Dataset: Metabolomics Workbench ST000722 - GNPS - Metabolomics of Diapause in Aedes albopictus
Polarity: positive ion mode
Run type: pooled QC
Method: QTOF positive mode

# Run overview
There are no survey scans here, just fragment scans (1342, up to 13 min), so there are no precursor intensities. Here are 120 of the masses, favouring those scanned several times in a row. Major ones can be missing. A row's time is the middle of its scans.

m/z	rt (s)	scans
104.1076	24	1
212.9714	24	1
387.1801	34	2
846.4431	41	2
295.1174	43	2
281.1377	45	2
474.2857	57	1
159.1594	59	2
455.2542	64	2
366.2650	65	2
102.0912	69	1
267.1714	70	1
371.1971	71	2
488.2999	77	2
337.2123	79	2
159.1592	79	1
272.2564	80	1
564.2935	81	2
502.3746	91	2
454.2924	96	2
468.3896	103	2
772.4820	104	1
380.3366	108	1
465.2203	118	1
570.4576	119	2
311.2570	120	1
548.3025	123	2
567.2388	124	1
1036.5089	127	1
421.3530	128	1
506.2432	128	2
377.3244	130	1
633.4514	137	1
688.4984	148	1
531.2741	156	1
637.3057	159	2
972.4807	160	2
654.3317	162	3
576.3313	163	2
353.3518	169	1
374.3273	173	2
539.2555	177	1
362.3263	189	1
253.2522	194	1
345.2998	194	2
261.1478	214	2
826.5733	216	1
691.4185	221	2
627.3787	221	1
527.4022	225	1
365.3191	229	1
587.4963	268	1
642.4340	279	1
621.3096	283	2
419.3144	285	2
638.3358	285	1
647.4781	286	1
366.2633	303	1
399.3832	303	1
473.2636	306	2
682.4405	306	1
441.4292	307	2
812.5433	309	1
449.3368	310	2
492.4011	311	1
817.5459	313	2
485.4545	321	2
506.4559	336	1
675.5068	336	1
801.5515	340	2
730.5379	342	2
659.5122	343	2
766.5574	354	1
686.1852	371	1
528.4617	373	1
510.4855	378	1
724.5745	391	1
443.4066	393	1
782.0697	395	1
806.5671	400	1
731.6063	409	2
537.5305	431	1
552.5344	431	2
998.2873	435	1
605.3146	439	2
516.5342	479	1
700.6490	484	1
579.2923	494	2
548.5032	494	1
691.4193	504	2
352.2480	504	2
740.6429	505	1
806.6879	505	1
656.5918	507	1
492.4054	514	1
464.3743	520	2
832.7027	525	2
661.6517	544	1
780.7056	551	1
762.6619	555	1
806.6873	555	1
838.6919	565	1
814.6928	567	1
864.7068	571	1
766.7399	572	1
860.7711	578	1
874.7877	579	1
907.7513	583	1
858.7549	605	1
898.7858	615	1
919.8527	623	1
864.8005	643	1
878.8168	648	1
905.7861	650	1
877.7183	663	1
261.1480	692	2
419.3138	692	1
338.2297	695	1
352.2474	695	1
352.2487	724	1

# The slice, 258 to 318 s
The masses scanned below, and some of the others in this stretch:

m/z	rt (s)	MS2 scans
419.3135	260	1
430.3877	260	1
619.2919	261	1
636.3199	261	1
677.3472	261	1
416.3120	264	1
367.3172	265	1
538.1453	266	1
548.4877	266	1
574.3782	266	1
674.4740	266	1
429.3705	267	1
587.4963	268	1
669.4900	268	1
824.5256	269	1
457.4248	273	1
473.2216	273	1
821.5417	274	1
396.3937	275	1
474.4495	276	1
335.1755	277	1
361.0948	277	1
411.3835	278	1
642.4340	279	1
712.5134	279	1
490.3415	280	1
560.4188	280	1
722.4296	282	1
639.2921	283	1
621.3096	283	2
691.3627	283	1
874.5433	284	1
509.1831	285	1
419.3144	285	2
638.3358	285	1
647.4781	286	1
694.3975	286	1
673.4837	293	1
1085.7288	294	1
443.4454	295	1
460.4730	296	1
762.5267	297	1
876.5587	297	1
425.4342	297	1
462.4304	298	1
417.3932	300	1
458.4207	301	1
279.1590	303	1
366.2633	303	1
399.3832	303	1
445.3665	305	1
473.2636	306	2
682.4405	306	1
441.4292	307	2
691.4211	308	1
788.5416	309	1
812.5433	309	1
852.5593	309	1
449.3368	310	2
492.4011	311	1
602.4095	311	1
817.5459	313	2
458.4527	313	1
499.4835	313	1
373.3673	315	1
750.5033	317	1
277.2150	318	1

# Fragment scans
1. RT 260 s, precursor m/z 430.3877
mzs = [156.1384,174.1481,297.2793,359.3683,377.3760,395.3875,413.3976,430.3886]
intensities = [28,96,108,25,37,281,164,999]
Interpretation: Tentative composition C25H52NO4+. A better scan would help confirm this.

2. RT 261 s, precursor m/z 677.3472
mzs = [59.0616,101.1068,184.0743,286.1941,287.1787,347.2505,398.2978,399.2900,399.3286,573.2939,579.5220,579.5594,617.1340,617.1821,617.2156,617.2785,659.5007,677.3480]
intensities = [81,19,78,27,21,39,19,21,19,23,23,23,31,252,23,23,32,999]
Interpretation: Low-mass fragments fit 101.1068 C5H13N2+.

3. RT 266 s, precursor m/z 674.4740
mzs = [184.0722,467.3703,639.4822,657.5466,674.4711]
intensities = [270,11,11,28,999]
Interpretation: PC 28:2, C36H68NO8P, [M+H]+; phosphatidylcholine by its class-specific fragments.
Annotated peaks: 674.4711 C36H69NO8P+ (precursor); 467.3703 C28H51O5+; 184.0722 C5H15NO4P+

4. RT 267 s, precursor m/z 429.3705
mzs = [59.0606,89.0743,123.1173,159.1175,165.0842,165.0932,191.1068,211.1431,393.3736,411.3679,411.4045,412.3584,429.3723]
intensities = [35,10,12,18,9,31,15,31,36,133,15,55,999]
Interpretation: Low-mass fragments fit 159.1175 C12H15+, 123.1173 C9H15+, 59.0606 C2H7N2+.

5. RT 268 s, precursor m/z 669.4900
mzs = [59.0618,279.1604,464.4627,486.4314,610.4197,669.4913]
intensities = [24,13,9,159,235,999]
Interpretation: A weak lead: SM 30:1;O2, C35H71N2O6P, [M+Na]+. Estimated probability 0.52.
Annotated peaks: 669.4913 C35H71N2NaO6P+ (precursor); 610.4197 C32H62NNaO6P+; 486.4314 C32H56NO2+

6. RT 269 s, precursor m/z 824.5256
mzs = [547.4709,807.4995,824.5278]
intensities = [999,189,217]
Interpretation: C41H79NO13P+; most likely C41H75O13P as [M+NH4]+. No structure assigned. Estimated probability 1.00. Likely class: Glycerophospholipids.
Annotated peaks: 824.5278 C41H79NO13P+ (precursor); 807.4995 C41H76O13P+; 547.4709 C35H63O4+

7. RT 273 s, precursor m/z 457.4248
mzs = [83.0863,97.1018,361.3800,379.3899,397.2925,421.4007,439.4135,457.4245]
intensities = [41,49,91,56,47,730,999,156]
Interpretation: C28H57O4+; most likely C28H56O4 as [M+H]+. No structure assigned. Estimated probability 0.99. Likely class: Fatty Acyls.
Annotated peaks: 457.4245 C28H57O4+ (precursor); 439.4135 C28H55O3+; 97.1018 C7H13+; 83.0863 C6H11+

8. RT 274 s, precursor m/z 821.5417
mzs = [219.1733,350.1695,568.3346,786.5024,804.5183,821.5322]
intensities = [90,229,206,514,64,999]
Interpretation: Mass differences fit NH3 to 804.5183, H2O + NH3 to 786.5024.

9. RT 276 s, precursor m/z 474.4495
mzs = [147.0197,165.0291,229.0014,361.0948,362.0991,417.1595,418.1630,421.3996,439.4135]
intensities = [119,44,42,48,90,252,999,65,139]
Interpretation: Appears at about the same time as scan 7, and the two masses fit one molecule, C28H56O4, as [M+H]+ there and [M+NH4]+ here. The ion is then C28H60NO4+.

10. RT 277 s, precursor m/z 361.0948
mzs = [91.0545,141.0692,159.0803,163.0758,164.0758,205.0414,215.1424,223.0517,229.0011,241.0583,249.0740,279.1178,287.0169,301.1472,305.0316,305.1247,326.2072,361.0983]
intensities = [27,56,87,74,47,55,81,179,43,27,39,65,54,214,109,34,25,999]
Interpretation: Mass differences fit C4H8 to 305.0316. Low-mass fragments fit 141.0692 C11H9+, 91.0545 C7H7+.

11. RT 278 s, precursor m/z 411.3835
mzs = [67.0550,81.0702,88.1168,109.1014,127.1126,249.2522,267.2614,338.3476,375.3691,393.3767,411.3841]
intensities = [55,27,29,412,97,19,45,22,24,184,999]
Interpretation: The ion is C26H51O3+. Estimated probability 1.00. Likely class: Fatty Acyls.
Annotated peaks: 411.3841 C26H51O3+ (precursor); 127.1126 C8H15O+; 109.1014 C8H13+; 81.0702 C6H9+; 67.0550 C5H7+

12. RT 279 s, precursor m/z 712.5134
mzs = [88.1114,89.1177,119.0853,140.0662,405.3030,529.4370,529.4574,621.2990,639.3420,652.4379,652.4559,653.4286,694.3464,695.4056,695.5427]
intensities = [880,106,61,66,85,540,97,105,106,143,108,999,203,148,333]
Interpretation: Low-mass fragments fit 119.0853 C9H11+, 88.1114 C5H14N+.

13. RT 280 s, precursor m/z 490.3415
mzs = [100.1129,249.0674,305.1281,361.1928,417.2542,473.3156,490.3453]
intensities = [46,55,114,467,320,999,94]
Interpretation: Tentative composition C29H49NO3P+. Estimated probability 0.64.
Annotated peaks: 490.3453 C29H49NO3P+ (precursor); 473.3156 C29H46O3P+; 417.2542 C25H38O3P+; 361.1928 C21H30O3P+; 305.1281 C17H22O3P+; 249.0674 C13H14O3P+

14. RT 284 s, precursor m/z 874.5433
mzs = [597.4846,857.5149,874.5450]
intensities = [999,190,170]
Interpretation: Fragments are those of a phosphatidylinositol. Mass fits PI 36:5, C45H77O13P, as [M+NH4]+.
Annotated peaks: 874.5450 C45H81NO13P+ (precursor); 857.5149 C45H78O13P+

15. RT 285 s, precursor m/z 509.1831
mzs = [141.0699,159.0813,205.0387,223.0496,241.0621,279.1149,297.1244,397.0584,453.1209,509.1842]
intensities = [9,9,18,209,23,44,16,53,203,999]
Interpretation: Likely metal adduct ion. Estimated probability 0.66.

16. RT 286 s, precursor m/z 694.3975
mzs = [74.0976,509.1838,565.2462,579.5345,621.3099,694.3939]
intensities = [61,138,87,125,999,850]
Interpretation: Ranked ion formulas (unconfirmed): C37H60NO9S+ 0.09.

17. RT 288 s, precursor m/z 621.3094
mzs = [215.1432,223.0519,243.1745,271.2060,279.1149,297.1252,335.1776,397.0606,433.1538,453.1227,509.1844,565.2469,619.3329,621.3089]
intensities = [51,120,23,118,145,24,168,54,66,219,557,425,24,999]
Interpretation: C33H51O7P2+; most likely C33H50O7P2 as [M+H]+. No structure assigned. Estimated probability 0.95. Likely class: Benzene and substituted derivatives.
Annotated peaks: 621.3089 C33H51O7P2+ (precursor); 565.2469 C29H43O7P2+; 509.1844 C25H35O7P2+; 453.1227 C21H27O7P2+; 433.1538 C19H31O7P2+; 397.0606 C17H19O7P2+; 297.1252 C15H22O4P+; 279.1149 C15H20O3P+; 271.2060 C19H27O+; 243.1745 C17H23O+; 223.0519 C11H12O3P+; 215.1432 C15H19O+

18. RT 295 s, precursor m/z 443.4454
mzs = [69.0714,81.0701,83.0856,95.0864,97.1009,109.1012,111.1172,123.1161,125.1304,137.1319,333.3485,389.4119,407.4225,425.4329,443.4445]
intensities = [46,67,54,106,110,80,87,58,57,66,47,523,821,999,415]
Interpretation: The ion is C28H59O3+. Estimated probability 0.98. Likely class: Fatty Acyls.
Annotated peaks: 443.4445 C28H59O3+ (precursor); 425.4329 C28H57O2+; 407.4225 C28H55O+; 389.4119 C28H53+; 137.1319 C10H17+; 123.1161 C9H15+; 111.1172 C8H15+; 109.1012 C8H13+; 97.1009 C7H13+; 95.0864 C7H11+; 83.0856 C6H11+; 81.0701 C6H9+

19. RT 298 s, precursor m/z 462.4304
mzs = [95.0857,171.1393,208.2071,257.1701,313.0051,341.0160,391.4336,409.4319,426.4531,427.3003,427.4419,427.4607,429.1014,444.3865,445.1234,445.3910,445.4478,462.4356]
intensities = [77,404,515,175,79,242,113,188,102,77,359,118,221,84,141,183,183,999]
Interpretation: Mass differences fit HCl to 426.4531. Low-mass fragments fit 95.0857 C7H11+.

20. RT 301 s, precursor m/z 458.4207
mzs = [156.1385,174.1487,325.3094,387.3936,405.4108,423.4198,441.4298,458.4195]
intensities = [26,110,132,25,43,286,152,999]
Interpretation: Tentative composition C27H56NO4+. A better scan would help confirm this.

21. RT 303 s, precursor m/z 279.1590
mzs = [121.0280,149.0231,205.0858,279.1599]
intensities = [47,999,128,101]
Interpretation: Tentatively Dibutyl phthalate, CCCCOC(=O)c1ccccc1C(=O)OCCCC or a related isomer (C16H22O4, [M+H]+). Estimated probability 0.52. Likely class: Benzene and substituted derivatives.
Annotated peaks: 279.1599 C16H23O4+ (precursor); 205.0858 C12H13O3+; 149.0231 C8H5O3+; 121.0280 C7H5O2+
Chance of each structure for C16H22O4 [M+H]+: Dibutyl phthalate, CCCCOC(=O)c1ccccc1C(=O)OCCCC (0.34); Octyl hydrogen phthalate, CCCCCCCCOC(=O)c1ccccc1C(=O)O (0.13); Butyl isobutyl phthalate, CCCCOC(=O)c1ccccc1C(=O)OCC(C)C (0.09); Diisobutyl phthalate, CC(C)COC(=O)c1ccccc1C(=O)OCC(C)C (0.06); something else (0.38)

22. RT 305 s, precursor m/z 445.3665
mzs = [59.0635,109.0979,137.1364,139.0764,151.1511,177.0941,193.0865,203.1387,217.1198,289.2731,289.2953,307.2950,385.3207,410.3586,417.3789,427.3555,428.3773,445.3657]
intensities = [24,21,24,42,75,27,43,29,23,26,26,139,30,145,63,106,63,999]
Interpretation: The ion is C29H49O3+. A better scan would help confirm this.

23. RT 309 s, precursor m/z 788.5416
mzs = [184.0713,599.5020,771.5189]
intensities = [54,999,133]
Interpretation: Fragments are those of a phosphatidylglycerol (or its isomer BMP). Mass fits PG 36:4, C42H75O10P, as [M+NH4]+.
Annotated peaks: 771.5189 C42H76O10P+; 599.5020 C39H67O4+

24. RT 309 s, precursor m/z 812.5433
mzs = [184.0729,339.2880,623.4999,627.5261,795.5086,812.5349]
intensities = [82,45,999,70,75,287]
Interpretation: phosphatidylglycerol (or its isomer BMP); PG 38:6; C44H75O10P; [M+NH4]+.
Annotated peaks: 812.5349 C44H79NO10P+ (precursor); 339.2880 C21H39O3+

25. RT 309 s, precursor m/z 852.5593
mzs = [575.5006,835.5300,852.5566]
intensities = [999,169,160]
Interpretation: C43H83NO13P+; most likely C43H79O13P as [M+NH4]+. No structure assigned. Estimated probability 0.97. Likely class: Glycerophospholipids.
Annotated peaks: 852.5566 C43H83NO13P+ (precursor); 835.5300 C43H80O13P+; 575.5006 C37H67O4+

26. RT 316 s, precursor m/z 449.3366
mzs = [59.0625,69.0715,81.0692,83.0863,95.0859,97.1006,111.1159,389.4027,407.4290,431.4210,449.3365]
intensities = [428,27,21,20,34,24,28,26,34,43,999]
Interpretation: Low-mass fragments fit 111.1159 C8H15+, 97.1006 C7H13+, 95.0859 C7H11+, 81.0692 C6H9+.

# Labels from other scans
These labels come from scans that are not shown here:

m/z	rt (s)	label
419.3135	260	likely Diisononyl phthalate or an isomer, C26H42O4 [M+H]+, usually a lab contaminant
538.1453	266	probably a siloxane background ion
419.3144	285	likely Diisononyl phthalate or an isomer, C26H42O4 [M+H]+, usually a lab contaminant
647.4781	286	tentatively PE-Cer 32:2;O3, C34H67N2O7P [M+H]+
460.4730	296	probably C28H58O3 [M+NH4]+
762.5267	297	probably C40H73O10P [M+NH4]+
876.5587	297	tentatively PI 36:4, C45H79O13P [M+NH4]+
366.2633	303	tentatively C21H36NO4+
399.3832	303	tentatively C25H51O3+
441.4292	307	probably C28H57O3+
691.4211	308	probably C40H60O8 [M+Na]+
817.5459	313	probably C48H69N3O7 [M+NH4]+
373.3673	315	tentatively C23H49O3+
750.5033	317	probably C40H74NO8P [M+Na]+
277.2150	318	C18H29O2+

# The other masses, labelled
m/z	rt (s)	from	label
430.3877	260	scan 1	tentatively C25H52NO4+
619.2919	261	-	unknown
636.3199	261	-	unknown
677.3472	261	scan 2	unknown
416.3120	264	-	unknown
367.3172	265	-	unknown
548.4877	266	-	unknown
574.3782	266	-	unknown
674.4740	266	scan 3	PC 28:2, C36H68NO8P [M+H]+
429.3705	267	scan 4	unknown
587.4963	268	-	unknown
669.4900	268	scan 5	tentatively SM 30:1;O2, C35H71N2O6P [M+Na]+
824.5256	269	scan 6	probably C41H75O13P [M+NH4]+
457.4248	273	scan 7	probably C28H56O4 [M+H]+
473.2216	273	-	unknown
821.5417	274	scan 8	unknown
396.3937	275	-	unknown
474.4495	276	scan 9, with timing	probably [M+NH4]+ of the molecule that gives 457.4248 (C28H56O4)
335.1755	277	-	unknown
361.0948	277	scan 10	unknown
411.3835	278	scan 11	C26H51O3+
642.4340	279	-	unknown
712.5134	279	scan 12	unknown
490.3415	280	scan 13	tentatively C29H49NO3P+
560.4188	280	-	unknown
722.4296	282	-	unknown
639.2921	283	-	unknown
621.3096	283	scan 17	probably C33H50O7P2 [M+H]+
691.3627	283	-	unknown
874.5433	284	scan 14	PI 36:5, C45H77O13P [M+NH4]+
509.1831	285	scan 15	probably a metal adduct ion
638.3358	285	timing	probably [M+NH4]+ of the molecule that gives 621.3096 (C33H50O7P2)
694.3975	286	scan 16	unknown
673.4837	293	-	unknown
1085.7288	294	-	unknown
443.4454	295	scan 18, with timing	probably [M+H]+ of the molecule that gives 460.4730 (C28H58O3)
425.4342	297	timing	probably [M+H-H2O]+ of the molecule that gives 460.4730 (C28H58O3)
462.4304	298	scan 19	unknown
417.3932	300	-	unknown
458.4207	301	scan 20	tentatively C27H56NO4+
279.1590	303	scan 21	tentatively Dibutyl phthalate or an isomer, C16H22O4 [M+H]+, usually a lab contaminant
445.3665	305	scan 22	probably C29H49O3+
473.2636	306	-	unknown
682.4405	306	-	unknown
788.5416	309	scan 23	PG 36:4 or its isomer BMP, C42H75O10P [M+NH4]+
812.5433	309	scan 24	PG 38:6 or its isomer BMP, C44H75O10P [M+NH4]+
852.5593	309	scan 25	probably C43H79O13P [M+NH4]+
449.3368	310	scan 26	unknown
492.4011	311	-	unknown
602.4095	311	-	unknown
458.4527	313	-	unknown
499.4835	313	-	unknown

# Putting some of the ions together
- At 273 s, 2 masses probably come from one molecule, C28H56O4: 457.4248 [M+H]+ and 474.4495 [M+NH4]+.
- At 283 s, 2 masses probably come from one molecule, C33H50O7P2: 621.3096 [M+H]+ and 638.3358 [M+NH4]+.
- At 296 s, 3 masses probably come from one molecule, C28H58O3: 460.4730 [M+NH4]+, 443.4454 [M+H]+ and 425.4342 [M+H-H2O]+.